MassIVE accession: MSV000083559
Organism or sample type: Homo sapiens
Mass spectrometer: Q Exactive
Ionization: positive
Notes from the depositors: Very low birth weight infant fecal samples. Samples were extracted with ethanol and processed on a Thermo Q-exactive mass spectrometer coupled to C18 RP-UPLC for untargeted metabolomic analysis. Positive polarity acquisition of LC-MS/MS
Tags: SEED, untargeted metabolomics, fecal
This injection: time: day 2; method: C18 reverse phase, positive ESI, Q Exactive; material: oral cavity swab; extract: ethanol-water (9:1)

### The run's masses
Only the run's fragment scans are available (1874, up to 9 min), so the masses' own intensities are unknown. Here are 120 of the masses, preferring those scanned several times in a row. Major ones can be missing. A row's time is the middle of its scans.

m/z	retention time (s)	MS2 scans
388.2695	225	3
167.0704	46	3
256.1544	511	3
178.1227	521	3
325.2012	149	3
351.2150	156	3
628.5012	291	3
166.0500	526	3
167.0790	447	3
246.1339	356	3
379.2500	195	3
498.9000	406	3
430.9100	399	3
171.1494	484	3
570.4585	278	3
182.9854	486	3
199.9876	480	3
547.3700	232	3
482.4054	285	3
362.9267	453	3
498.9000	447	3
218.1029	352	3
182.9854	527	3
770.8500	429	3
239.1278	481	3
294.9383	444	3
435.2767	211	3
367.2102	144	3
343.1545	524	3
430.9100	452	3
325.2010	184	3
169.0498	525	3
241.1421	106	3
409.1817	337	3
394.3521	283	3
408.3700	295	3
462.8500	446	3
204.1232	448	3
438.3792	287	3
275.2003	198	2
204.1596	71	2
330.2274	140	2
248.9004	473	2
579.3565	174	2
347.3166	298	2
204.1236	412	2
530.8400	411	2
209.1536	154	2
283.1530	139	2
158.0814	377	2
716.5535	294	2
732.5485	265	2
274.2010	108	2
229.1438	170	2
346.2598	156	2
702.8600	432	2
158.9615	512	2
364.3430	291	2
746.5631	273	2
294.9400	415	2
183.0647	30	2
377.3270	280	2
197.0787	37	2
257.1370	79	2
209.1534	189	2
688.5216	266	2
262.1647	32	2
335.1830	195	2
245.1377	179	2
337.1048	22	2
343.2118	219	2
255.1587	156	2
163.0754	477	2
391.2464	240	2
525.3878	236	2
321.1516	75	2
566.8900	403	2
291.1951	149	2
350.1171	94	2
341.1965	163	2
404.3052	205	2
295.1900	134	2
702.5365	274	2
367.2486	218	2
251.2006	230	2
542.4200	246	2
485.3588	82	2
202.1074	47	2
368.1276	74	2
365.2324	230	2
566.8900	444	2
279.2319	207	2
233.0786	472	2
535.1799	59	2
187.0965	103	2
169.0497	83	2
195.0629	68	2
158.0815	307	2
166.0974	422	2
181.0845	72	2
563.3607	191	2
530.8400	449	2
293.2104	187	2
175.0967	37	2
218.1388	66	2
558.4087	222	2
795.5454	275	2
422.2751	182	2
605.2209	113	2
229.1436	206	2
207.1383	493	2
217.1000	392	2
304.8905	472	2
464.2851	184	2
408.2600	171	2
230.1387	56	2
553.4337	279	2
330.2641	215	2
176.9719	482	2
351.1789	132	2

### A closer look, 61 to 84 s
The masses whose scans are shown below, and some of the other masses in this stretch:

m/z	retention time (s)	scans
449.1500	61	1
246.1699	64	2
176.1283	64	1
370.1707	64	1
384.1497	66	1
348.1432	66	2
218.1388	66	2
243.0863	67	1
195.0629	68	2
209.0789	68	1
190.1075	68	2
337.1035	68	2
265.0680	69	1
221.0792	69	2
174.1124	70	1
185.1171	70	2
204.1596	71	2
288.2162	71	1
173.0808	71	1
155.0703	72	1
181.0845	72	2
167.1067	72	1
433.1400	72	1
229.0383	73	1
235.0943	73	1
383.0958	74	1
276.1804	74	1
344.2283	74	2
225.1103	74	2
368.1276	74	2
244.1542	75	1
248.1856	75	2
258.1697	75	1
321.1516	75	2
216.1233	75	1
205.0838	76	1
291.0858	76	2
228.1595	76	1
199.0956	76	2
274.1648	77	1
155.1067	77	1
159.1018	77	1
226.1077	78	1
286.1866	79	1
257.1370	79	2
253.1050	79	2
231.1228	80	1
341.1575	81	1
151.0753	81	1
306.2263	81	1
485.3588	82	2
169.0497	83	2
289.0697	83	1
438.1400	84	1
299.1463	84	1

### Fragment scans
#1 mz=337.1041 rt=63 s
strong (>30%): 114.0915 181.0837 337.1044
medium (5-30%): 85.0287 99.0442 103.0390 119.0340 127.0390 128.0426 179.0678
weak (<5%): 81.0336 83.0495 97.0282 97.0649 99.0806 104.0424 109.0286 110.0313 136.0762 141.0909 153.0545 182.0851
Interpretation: Tentative composition C18H18NaO5+. This scan alone may not settle the call.

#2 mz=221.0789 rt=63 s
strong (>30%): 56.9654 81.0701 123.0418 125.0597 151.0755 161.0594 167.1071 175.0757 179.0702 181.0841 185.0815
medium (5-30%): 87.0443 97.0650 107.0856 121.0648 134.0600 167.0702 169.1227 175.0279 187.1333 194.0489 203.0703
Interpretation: By mass alone: 107.0856 C8H11+, 87.0443 C4H7O2+, 81.0701 C6H9+. Ranked ion formulas (unconfirmed): C10H14NaO4+ 0.08.

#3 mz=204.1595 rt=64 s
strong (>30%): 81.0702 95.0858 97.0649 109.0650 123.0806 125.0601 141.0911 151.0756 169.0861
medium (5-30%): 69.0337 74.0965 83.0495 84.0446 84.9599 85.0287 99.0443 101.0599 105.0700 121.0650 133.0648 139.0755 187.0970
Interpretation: Assigned ions: 141.0911 C8H13O2+, 97.0649 C6H9O+. C10H22NO3+; most likely C10H18O3 as [M+NH4]+. No structure assigned.

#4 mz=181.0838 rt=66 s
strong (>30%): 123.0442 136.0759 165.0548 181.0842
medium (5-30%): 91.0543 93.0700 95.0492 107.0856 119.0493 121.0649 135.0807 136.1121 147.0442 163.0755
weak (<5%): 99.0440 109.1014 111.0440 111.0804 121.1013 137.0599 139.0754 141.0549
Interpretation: Fragment formulas: 121.0649 C8H9O+, 95.0492 C6H7O+, 91.0543 C7H7+. Tentative composition C8H14NaO3+.

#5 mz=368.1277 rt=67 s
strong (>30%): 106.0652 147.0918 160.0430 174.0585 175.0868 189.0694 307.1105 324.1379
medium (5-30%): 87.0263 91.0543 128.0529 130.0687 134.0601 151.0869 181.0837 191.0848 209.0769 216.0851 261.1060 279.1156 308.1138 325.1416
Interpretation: Losses from the precursor: CO2 to 324.1379. Assigned ions: 174.0585 C7H12NO2S+, 160.0430 C6H10NO2S+, 106.0652 C7H8N+. C16H22N3O5S+; most likely C16H21N3O5S as [M+H]+. No structure assigned. Likely class: Carboxylic acids and derivatives.
Candidates for C16H21N3O5S [M+H]+, with the chance of each: 0.43 CC1(C)SC(C(NC(=O)C(N)c2ccccc2)C(=O)O)NC1C(=O)O | 0.03 CC(C)(S)C(N=CC(NC(=O)C(N)c1ccccc1)C(=O)O)C(=O)O (in silico) | 0.54 not listed

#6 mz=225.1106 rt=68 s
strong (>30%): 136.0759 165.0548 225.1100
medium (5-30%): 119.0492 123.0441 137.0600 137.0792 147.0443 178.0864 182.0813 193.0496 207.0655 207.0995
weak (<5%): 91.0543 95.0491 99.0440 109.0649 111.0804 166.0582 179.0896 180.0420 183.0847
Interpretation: Tentative composition C10H18NaO4+. This scan alone may not settle the call. Some main peaks are unassigned, so the spectrum may be mixed.

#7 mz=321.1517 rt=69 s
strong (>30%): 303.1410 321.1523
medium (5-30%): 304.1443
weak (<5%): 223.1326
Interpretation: Losses from the precursor: H2O to 303.1410.

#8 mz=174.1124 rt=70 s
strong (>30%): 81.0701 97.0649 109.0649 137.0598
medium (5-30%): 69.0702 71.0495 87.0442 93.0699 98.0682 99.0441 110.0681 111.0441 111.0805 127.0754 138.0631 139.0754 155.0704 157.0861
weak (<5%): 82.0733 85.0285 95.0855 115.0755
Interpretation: Peaks explained: 127.0754 C7H11O2+, 109.0649 C7H9O+, 97.0649 C6H9O+, 81.0701 C6H9+. C8H16NO3+; most likely C8H12O3 as [M+NH4]+. No structure assigned.

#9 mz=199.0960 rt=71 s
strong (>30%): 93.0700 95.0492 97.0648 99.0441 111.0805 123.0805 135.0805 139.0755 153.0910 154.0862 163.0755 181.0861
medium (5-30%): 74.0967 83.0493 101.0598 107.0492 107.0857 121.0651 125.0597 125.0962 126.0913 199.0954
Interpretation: Losses from the precursor: H2O to 181.0861, 2 H2O to 163.0755, C2H4O2 to 139.0755, CH2O2 + H2O to 135.0805. Peaks explained: 181.0861 C10H13O3+, 135.0805 C9H11O+, 95.0492 C6H7O+. C10H15O4+; most likely C10H14O4 as [M+H]+. No structure assigned.

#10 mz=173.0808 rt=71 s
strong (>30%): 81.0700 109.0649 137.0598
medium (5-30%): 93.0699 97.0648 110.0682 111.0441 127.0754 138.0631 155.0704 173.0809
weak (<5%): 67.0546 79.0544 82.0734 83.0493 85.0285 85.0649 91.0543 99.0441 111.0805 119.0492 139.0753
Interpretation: Assigned ions: 137.0598 C8H9O2+, 127.0754 C7H11O2+, 111.0441 C6H7O2+, 109.0649 C7H9O+, 97.0648 C6H9O+, 81.0700 C6H9+. Composition C8H13O4+; not identified further.

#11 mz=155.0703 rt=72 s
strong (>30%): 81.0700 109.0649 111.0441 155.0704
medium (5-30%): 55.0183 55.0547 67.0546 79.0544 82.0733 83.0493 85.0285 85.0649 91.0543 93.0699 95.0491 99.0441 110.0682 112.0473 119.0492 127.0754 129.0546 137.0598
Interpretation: Assigned product ions: 137.0598 C8H9O2+, 111.0441 C6H7O2+, 109.0649 C7H9O+, 81.0700 C6H9+. Composition C8H11O3+; not identified further.

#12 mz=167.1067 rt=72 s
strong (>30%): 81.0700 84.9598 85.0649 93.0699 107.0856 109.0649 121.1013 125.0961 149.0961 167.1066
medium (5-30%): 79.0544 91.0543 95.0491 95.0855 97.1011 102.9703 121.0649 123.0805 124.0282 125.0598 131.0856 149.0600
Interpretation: Assigned ions: 149.0961 C10H13O+, 125.0961 C8H13O+, 121.1013 C9H13+, 109.0649 C7H9O+, 107.0856 C8H11+, 85.0649 C5H9O+. Composition C10H15O2+; not identified further.

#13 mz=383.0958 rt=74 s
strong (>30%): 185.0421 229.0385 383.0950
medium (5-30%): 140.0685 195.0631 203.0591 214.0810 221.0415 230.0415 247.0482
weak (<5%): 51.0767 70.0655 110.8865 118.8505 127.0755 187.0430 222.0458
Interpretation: Losses from the precursor: C6H10O5 to 221.0415. Composition C15H20NaO10+; not identified further. This scan alone may not settle the call.

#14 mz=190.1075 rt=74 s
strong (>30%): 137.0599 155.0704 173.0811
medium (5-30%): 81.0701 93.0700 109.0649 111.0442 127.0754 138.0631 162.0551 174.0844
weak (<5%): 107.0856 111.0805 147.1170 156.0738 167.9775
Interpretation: Assigned product ions: 173.0811 C8H13O4+, 155.0704 C8H11O3+, 137.0599 C8H9O2+, 127.0754 C7H11O2+, 109.0649 C7H9O+, 81.0701 C6H9+. Composition C8H16NO4+; not identified further.

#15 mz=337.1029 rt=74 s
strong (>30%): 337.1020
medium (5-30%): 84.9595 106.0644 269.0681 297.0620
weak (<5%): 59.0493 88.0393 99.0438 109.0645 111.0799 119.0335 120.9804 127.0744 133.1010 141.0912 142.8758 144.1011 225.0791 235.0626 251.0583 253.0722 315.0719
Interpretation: By mass alone: 133.1010 C10H13+, 106.0644 C7H8N+, 88.0393 C3H6NO2+, 59.0493 C3H7O+.

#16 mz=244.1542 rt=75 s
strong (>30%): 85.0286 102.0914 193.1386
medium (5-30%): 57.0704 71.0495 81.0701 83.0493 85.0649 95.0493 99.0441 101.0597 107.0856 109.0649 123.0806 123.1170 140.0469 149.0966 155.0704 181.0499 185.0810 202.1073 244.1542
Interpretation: Assigned product ions: 202.1073 C9H16NO4+, 185.0810 C9H13O4+, 102.0914 C5H12NO+, 85.0286 C4H5O2+. acylcarnitine; CAR 5:1; C12H21NO4; [M+H]+. Double-bond position and branching are not determined.

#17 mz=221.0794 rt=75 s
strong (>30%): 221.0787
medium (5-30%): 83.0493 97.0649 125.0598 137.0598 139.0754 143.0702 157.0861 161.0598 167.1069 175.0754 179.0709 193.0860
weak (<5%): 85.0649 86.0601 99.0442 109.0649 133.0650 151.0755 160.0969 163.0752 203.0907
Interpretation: Assigned product ions: 143.0702 C7H11O3+, 97.0649 C6H9O+. Tentative composition C10H14NaO4+.
Candidates for C10H14O4 [M+Na]+, with the chance of each: 0.10 3,4-diacetylhexane-2,5-dione, CC(=O)C(C(C)=O)C(C(C)=O)C(C)=O | 0.90 not listed

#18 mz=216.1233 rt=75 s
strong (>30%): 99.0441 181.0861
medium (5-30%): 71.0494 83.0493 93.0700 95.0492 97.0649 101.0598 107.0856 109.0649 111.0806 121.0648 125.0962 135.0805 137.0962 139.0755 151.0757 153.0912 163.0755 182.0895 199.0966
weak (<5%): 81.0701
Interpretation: Appears at about the same time as scan 9, and together they fit one molecule, C10H14O4, as [M+H]+ there and [M+NH4]+ here. The ion is then C10H18NO4+.

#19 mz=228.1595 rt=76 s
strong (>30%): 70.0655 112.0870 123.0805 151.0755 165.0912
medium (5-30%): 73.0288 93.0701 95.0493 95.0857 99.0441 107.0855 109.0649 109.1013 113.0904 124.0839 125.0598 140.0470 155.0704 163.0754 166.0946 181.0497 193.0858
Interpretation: Assigned product ions: 165.0912 C10H13O2+, 155.0704 C8H11O3+, 151.0755 C9H11O2+, 109.0649 C7H9O+, 99.0441 C5H7O2+, 95.0493 C6H7O+. Composition C12H22NO3+; not identified further.

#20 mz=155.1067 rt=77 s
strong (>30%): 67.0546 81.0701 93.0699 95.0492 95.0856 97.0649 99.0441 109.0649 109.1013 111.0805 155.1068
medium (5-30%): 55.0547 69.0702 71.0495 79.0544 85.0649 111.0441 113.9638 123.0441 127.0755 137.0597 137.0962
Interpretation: Assigned ions: 97.0649 C6H9O+, 95.0856 C7H11+, 95.0492 C6H7O+, 67.0546 C5H7+. Composition C9H15O2+; not identified further.

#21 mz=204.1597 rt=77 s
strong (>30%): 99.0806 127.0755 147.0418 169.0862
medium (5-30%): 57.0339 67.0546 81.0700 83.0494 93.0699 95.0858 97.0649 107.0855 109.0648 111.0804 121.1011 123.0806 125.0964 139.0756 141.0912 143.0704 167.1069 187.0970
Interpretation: Assigned product ions: 141.0912 C8H13O2+, 127.0755 C7H11O2+, 99.0806 C6H11O+, 97.0649 C6H9O+. C10H22NO3+; most likely C10H18O3 as [M+NH4]+. No structure assigned.

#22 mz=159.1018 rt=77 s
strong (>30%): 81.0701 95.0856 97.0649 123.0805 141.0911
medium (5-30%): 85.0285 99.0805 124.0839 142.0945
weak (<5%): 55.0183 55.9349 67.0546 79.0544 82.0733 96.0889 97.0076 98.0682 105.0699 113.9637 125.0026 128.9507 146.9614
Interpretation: Assigned ions: 141.0911 C8H13O2+, 97.0649 C6H9O+, 81.0701 C6H9+. C8H15O3+; most likely C8H14O3 as [M+H]+. No structure assigned.

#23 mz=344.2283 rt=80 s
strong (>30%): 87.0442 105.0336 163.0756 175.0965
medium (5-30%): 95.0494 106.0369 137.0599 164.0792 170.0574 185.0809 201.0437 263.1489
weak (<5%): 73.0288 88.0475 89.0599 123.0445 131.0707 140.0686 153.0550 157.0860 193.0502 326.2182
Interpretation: Peaks explained: 163.0756 C10H11O2+, 105.0336 C7H5O+, 87.0442 C4H7O2+. [M+NH4]+ of C14H30O8, probably heptaethylene glycol, OCCOCCOCCOCCOCCOCCOCCO.
Candidates for C14H30O8 [M+NH4]+, with the chance of each: 0.71 heptaethylene glycol, OCCOCCOCCOCCOCCOCCOCCO | 0.29 not listed

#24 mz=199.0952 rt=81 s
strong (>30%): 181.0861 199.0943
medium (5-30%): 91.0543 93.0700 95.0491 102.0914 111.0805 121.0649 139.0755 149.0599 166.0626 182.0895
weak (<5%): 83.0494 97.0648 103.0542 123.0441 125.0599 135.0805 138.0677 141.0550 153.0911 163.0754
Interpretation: Fragments: 181.0861 C10H13O3+, 121.0649 C8H9O+, 93.0700 C7H9+, 91.0543 C7H7+. Composition C10H15O4+; not identified further.

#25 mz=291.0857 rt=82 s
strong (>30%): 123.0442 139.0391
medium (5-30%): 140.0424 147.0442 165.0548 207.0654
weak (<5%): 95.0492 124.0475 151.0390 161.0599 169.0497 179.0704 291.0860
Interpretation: Peaks explained: 147.0442 C9H7O2+, 139.0391 C7H7O3+, 123.0442 C7H7O2+. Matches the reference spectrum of epicatechin. Formula C15H14O6, ion [M+H]+, structure c1(C2Oc3cc(O)cc(O)c3CC2O)ccc(O)c(O)c1. The isomer 3`,4,4`,5,7-Pentahydroxyflavan (Oc1cc(O)c2c(c1)OC(c1ccc(O)c(O)c1)CC2O) fits about as well. Compound class: Phenylpropanoids and polyketides / Flavonoids.

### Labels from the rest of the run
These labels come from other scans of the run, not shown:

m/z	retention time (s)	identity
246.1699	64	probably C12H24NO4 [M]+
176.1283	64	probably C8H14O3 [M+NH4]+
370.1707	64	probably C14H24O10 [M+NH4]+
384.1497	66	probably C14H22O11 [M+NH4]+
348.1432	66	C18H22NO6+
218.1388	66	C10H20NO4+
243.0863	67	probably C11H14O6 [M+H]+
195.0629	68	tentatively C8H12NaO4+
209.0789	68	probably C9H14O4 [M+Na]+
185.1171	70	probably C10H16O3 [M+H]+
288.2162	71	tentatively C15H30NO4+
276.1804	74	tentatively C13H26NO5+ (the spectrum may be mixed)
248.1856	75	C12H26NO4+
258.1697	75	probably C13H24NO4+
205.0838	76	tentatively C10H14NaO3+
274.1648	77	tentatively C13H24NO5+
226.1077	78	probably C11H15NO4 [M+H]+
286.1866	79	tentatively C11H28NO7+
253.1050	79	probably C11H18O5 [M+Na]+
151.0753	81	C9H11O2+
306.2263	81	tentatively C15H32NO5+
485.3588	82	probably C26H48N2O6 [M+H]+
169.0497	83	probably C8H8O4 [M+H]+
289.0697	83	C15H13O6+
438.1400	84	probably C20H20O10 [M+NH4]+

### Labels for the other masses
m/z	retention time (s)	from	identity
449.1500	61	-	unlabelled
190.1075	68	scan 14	C8H16NO4+
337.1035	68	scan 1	tentatively C18H18NaO5+
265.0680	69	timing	probably [M+Na]+ of the molecule that gives 243.0863 (C11H14O6)
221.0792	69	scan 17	tentatively C10H14NaO4+
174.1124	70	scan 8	probably C8H12O3 [M+NH4]+
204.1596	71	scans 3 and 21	probably C10H18O3 [M+NH4]+
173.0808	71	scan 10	C8H13O4+
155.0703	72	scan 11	C8H11O3+
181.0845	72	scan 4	tentatively C8H14NaO3+
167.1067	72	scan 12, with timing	probably [M+H-H2O]+ of the molecule that gives 185.1171 (C10H16O3)
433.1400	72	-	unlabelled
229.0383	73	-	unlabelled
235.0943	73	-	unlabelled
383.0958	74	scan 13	probably C15H20NaO10+
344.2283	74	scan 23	likely heptaethylene glycol, C14H30O8 [M+NH4]+, usually a lab contaminant
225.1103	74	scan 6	tentatively C10H18NaO4+ (the spectrum may be mixed)
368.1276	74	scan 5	probably C16H21N3O5S [M+H]+
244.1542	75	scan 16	CAR 5:1, C12H21NO4 [M+H]+
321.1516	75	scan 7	unlabelled
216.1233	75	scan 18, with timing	probably [M+NH4]+ of the molecule that gives 199.0956 (C10H14O4)
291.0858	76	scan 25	putatively epicatechin or an isomer, C15H14O6 [M+H]+
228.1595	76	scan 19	C12H22NO3+
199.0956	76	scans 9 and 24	probably C10H14O4 [M+H]+
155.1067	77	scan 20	C9H15O2+
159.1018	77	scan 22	probably C8H14O3 [M+H]+
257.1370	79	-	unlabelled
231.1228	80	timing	probably [M+H]+ of the molecule that gives 253.1050 (C11H18O5)
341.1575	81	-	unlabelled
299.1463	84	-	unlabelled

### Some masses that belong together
- At 67 s, 2 masses probably come from one molecule, C11H14O6: 243.0863 [M+H]+ and 265.0680 [M+Na]+.
- At 70 s, 2 masses probably come from one molecule, C10H16O3: 185.1171 [M+H]+ and 167.1067 [M+H-H2O]+.
- At 76 s, 2 masses probably come from one molecule, C10H14O4: 199.0956 [M+H]+ and 216.1233 [M+NH4]+.
- At 79 s, 2 masses probably come from one molecule, C11H18O5: 253.1050 [M+Na]+ and 231.1228 [M+H]+.